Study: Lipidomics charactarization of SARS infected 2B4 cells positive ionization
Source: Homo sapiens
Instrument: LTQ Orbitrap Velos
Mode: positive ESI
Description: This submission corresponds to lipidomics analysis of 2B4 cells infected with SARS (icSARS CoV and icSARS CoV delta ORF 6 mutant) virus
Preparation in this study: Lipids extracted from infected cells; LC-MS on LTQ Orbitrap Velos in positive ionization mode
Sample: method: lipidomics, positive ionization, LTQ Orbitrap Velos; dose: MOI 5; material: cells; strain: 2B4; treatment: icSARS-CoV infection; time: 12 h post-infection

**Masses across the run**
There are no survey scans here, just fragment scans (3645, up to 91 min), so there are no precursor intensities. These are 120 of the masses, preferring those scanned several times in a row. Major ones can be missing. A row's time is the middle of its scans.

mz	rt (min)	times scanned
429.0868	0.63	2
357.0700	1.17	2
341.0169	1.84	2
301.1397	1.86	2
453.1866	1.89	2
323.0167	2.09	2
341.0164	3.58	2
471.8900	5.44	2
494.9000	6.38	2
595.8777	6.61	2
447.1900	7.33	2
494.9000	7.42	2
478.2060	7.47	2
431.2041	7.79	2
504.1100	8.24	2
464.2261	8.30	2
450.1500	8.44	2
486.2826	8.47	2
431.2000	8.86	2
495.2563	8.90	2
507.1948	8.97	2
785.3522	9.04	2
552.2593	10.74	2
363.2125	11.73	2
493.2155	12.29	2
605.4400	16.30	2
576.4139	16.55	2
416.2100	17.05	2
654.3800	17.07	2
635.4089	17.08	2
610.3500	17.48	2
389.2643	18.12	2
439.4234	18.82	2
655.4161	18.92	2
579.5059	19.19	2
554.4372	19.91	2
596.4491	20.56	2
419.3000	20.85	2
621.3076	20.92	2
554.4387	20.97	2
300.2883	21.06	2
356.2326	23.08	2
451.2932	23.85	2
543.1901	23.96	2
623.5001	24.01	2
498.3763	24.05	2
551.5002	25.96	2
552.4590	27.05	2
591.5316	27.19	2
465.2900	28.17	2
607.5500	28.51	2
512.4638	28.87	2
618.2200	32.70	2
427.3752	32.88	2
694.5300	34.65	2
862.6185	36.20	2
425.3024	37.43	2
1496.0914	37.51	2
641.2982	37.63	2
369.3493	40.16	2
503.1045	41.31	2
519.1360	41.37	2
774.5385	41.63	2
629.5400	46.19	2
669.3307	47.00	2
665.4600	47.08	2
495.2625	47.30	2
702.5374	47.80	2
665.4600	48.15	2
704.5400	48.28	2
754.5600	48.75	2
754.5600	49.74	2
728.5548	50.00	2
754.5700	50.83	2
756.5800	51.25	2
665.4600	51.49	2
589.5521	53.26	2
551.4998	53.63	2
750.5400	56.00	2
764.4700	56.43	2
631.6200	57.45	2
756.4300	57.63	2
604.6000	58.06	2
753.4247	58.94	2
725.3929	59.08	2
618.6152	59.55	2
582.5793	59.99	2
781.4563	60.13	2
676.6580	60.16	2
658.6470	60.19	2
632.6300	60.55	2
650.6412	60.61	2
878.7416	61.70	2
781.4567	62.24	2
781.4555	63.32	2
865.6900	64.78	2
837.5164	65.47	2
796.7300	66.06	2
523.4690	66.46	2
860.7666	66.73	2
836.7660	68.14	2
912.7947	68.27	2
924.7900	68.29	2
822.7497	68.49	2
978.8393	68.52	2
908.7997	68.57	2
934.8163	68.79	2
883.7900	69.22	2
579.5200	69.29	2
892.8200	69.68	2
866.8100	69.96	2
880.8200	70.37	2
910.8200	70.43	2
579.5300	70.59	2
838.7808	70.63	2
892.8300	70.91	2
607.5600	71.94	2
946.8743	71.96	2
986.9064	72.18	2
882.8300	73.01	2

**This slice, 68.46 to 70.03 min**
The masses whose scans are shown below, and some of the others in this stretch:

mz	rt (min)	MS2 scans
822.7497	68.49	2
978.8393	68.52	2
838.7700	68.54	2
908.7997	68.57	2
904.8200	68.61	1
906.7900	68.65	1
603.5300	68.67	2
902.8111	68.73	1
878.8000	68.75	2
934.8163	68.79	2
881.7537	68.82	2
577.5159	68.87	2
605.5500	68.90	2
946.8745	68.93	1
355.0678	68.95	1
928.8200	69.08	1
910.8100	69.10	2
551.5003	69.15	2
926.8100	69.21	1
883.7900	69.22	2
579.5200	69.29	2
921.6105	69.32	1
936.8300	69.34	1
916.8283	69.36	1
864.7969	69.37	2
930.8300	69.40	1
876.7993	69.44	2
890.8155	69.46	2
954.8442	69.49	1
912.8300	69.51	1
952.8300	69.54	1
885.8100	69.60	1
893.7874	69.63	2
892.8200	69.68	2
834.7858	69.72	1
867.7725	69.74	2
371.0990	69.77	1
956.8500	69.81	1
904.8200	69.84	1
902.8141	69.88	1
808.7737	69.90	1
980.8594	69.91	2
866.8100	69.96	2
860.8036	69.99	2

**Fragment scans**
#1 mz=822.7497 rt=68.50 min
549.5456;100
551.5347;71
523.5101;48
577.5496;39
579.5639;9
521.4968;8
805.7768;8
Tentative composition C51H100NO6+.

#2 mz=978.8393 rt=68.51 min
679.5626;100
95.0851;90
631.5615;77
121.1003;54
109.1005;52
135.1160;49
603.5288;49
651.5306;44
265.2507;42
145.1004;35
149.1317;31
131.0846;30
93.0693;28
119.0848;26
Level 3: TG 60:7 | C63H108O6 | [M+NH4]+.
Peaks:
93.0693 = C7H9+
95.0851 = C7H11+
109.1005 = C8H13+
119.0848 = C9H11+
121.1003 = C9H13+
131.0846 = C10H11+
135.1160 = C10H15+
145.1004 = C11H13+
149.1317 = C11H17+
265.2507 = C18H33O+
631.5615 = C41H75O4+
651.5306 = C43H71O4+
679.5626 = C45H75O4+

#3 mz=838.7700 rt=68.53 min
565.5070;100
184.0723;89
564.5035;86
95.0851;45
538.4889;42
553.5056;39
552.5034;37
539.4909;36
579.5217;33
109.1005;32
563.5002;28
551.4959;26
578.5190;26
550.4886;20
Fragments with one fitting formula: 109.1005 C8H13+, 95.0851 C7H11+.

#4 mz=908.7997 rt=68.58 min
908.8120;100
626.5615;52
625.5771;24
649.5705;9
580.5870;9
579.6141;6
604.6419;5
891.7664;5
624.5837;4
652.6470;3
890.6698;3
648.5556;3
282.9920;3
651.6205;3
Tentative composition C59H106NO5+. This scan alone may not settle the call.
Peaks:
625.5771 = C42H75NO2+•
626.5615 = C42H74O3+•
648.5556 = C40H74NO5+
908.8120 = precursor

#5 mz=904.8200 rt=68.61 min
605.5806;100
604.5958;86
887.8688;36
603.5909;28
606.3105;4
Ion formula C57H108NO6+; adduct and structure open. The selected precursor is its M+2 isotope peak.

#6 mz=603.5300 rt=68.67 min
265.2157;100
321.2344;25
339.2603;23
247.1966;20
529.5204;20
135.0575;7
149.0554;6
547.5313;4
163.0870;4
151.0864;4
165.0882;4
Tentative composition C39H71O4+. This scan alone may not settle the call.
Peaks:
265.2157 = C17H29O2+

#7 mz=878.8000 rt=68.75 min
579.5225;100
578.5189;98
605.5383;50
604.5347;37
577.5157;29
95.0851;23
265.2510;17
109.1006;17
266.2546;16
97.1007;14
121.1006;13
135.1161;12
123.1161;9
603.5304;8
Tentative composition C55H106NO6+. The selected precursor is its M+2 isotope peak.

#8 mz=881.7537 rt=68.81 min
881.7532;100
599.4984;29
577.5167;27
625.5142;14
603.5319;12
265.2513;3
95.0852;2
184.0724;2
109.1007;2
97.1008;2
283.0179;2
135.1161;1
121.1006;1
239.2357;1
C55H102NaO6+; most likely C55H102O6 as [M+Na]+. No structure assigned. Class: Glycerolipids.
Peaks:
95.0852 = C7H11+
97.1008 = C7H13+
109.1007 = C8H13+
121.1006 = C9H13+
135.1161 = C10H15+
239.2357 = C16H31O+
265.2513 = C18H33O+
577.5167 = C37H69O4+
625.5142 = C39H70NaO4+
881.7532 = precursor

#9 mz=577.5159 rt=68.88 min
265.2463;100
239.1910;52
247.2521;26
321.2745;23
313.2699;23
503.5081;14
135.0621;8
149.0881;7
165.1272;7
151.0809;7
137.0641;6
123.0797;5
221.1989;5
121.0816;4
Ion formula C37H69O4+; adduct and structure open. This scan alone may not settle the call. Some main peaks are unassigned, so the spectrum may be mixed.

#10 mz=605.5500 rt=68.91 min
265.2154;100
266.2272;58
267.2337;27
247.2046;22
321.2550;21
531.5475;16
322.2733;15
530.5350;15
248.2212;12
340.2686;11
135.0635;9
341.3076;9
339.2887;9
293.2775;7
C39H73O4+; most likely C39H74O5 as [M+H-H2O]+. No structure assigned. This scan alone may not settle the call.
Peaks:
247.2046 = C17H27O+
265.2154 = C17H29O2+
321.2550 = C24H33+
339.2887 = C21H39O3+
531.5475 = C37H71O+ (C2H2O3 lost)

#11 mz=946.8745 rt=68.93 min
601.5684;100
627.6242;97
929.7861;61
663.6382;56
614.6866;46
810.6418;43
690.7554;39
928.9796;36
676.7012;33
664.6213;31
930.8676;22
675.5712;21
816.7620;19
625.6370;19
Tentative composition C60H116NO6+.

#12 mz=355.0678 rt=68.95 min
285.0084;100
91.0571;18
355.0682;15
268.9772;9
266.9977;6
Reads as siloxane background ion.

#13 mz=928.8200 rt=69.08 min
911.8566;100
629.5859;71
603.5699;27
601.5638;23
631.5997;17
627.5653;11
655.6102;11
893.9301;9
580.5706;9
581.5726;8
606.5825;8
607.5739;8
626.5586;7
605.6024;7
Tentative composition C59H108NO6+. The selected precursor is its M+2 isotope peak.

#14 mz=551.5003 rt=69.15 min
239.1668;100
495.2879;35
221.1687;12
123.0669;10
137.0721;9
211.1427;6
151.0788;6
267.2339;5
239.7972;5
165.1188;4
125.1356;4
Ion formula C35H67O4+; adduct and structure open. This scan alone may not settle the call.

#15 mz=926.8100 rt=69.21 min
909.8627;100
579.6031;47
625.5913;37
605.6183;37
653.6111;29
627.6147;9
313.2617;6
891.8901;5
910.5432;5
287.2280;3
Tentative composition C59H108NO6+.

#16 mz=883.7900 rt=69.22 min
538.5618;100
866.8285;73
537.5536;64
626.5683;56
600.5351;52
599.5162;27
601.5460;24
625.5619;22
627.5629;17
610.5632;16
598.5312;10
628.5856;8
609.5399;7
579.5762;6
Tentative composition C57H104NO5+. The selected precursor is its M+1 isotope peak.

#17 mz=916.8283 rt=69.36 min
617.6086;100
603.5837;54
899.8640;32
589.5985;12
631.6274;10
Ion formula C58H110NO6+; adduct and structure open. Class: Glycerolipids. This scan alone may not settle the call.

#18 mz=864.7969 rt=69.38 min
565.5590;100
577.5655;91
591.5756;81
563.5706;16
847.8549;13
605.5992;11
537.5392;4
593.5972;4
Tentative composition C54H106NO6+. This scan alone may not settle the call.

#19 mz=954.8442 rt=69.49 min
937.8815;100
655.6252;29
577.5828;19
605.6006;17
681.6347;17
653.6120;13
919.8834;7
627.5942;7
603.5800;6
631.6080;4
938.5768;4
Ion formula C61H112NO6+; adduct and structure open. This scan alone may not settle the call. Some main peaks are unassigned, so the spectrum may be mixed.

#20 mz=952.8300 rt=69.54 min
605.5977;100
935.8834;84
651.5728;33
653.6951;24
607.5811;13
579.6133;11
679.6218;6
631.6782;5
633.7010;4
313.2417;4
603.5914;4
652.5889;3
Tentative composition C61H110NO6+. This scan alone may not settle the call.

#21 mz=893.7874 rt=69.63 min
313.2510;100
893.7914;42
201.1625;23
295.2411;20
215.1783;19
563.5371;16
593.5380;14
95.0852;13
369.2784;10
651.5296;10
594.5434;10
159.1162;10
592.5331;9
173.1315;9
Fragments with one fitting formula: 173.1315 C13H17+, 159.1162 C12H15+, 95.0852 C7H11+.

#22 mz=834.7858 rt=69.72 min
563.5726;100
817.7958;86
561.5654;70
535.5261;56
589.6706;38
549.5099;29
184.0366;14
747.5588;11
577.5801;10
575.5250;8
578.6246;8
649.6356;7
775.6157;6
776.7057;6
Tentative composition C53H104NO5+.

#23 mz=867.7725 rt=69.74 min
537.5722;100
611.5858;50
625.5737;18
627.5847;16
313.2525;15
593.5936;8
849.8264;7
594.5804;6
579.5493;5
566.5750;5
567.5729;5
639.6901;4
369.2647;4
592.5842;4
Tentative composition C57H103O5+. This scan alone may not settle the call. Some main peaks are unassigned, so the spectrum may be mixed.

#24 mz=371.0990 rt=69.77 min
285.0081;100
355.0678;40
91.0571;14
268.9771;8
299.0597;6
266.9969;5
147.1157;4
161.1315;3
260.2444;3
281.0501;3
Reads as siloxane background ion.

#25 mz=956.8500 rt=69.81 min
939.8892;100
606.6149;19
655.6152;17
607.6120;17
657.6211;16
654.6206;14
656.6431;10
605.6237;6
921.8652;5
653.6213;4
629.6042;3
Tentative composition C61H112NO6+. The selected precursor is its M+2 isotope peak.

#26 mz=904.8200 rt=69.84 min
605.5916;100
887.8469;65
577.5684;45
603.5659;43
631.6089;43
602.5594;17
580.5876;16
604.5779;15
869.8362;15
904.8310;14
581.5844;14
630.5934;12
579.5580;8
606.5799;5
Ion formula C57H108NO6+; adduct and structure open. The selected precursor is its M+2 isotope peak.

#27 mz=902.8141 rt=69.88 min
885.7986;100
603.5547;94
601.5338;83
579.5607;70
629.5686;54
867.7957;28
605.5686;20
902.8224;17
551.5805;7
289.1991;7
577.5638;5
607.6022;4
Tentative composition C57H108NO6+.

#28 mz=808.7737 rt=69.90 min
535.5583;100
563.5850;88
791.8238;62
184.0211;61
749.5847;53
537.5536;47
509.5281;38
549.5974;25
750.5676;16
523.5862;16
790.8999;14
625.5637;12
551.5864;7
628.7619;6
Tentative composition C51H102NO5+. This scan alone may not settle the call.

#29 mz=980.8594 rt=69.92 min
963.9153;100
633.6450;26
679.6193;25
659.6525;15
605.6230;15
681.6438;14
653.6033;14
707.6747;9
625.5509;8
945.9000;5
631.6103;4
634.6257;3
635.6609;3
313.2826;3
Tentative composition C63H114NO6+.

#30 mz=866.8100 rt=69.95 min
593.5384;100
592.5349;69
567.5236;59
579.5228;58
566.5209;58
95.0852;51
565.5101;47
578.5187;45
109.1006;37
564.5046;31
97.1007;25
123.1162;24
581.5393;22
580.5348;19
Fragments with one fitting formula: 123.1162 C9H15+, 109.1006 C8H13+, 97.1007 C7H13+, 95.0852 C7H11+.

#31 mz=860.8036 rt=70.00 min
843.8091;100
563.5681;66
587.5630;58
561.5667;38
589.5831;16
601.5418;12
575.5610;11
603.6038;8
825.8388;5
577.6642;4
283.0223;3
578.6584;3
Ion formula C55H106NO5+; adduct and structure open. This scan alone may not settle the call.

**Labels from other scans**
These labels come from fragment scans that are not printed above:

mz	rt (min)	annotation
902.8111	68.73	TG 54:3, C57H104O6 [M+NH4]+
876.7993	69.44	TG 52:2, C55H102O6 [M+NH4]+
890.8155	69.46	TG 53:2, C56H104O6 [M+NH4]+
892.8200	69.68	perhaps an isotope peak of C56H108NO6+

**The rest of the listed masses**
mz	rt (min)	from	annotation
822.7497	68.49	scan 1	tentatively C51H100NO6+
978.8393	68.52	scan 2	TG 60:7, C63H108O6 [M+NH4]+
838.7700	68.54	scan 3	unknown
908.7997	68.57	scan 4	tentatively C59H106NO5+
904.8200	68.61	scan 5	perhaps an isotope peak of C57H108NO6+
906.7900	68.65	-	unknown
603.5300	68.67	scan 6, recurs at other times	tentatively C39H71O4+ (perhaps background, or a peak's tail)
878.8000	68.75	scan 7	perhaps an isotope peak of C55H106NO6+
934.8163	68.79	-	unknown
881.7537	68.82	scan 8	probably C55H102O6 [M+Na]+
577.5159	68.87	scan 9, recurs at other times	probably C37H69O4+ (the spectrum may be mixed) (perhaps background, or a peak's tail)
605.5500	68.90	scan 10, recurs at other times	probably C39H74O5 [M+H-H2O]+ (perhaps background, or a peak's tail)
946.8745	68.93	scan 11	tentatively C60H116NO6+
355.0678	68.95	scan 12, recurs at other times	probably a siloxane background ion (perhaps background, or a peak's tail)
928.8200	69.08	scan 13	perhaps an isotope peak of C59H108NO6+
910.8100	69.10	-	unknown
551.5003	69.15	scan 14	probably C35H67O4+
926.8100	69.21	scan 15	tentatively C59H108NO6+
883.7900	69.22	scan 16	perhaps an isotope peak of C57H104NO5+
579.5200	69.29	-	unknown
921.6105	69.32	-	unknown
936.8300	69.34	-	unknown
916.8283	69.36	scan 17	probably C58H110NO6+
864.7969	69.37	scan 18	tentatively C54H106NO6+
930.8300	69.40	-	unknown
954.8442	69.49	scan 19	probably C61H112NO6+ (the spectrum may be mixed)
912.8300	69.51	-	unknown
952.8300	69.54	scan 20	tentatively C61H110NO6+
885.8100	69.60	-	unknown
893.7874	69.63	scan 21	unknown
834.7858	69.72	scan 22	tentatively C53H104NO5+
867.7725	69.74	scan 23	tentatively C57H103O5+ (the spectrum may be mixed)
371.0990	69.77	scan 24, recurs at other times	probably a siloxane background ion (perhaps background, or a peak's tail)
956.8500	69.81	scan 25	perhaps an isotope peak of C61H112NO6+
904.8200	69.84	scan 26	perhaps an isotope peak of C57H108NO6+
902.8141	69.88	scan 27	tentatively C57H108NO6+
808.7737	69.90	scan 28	tentatively C51H102NO5+
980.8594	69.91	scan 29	tentatively C63H114NO6+
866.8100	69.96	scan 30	unknown
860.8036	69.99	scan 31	probably C55H106NO5+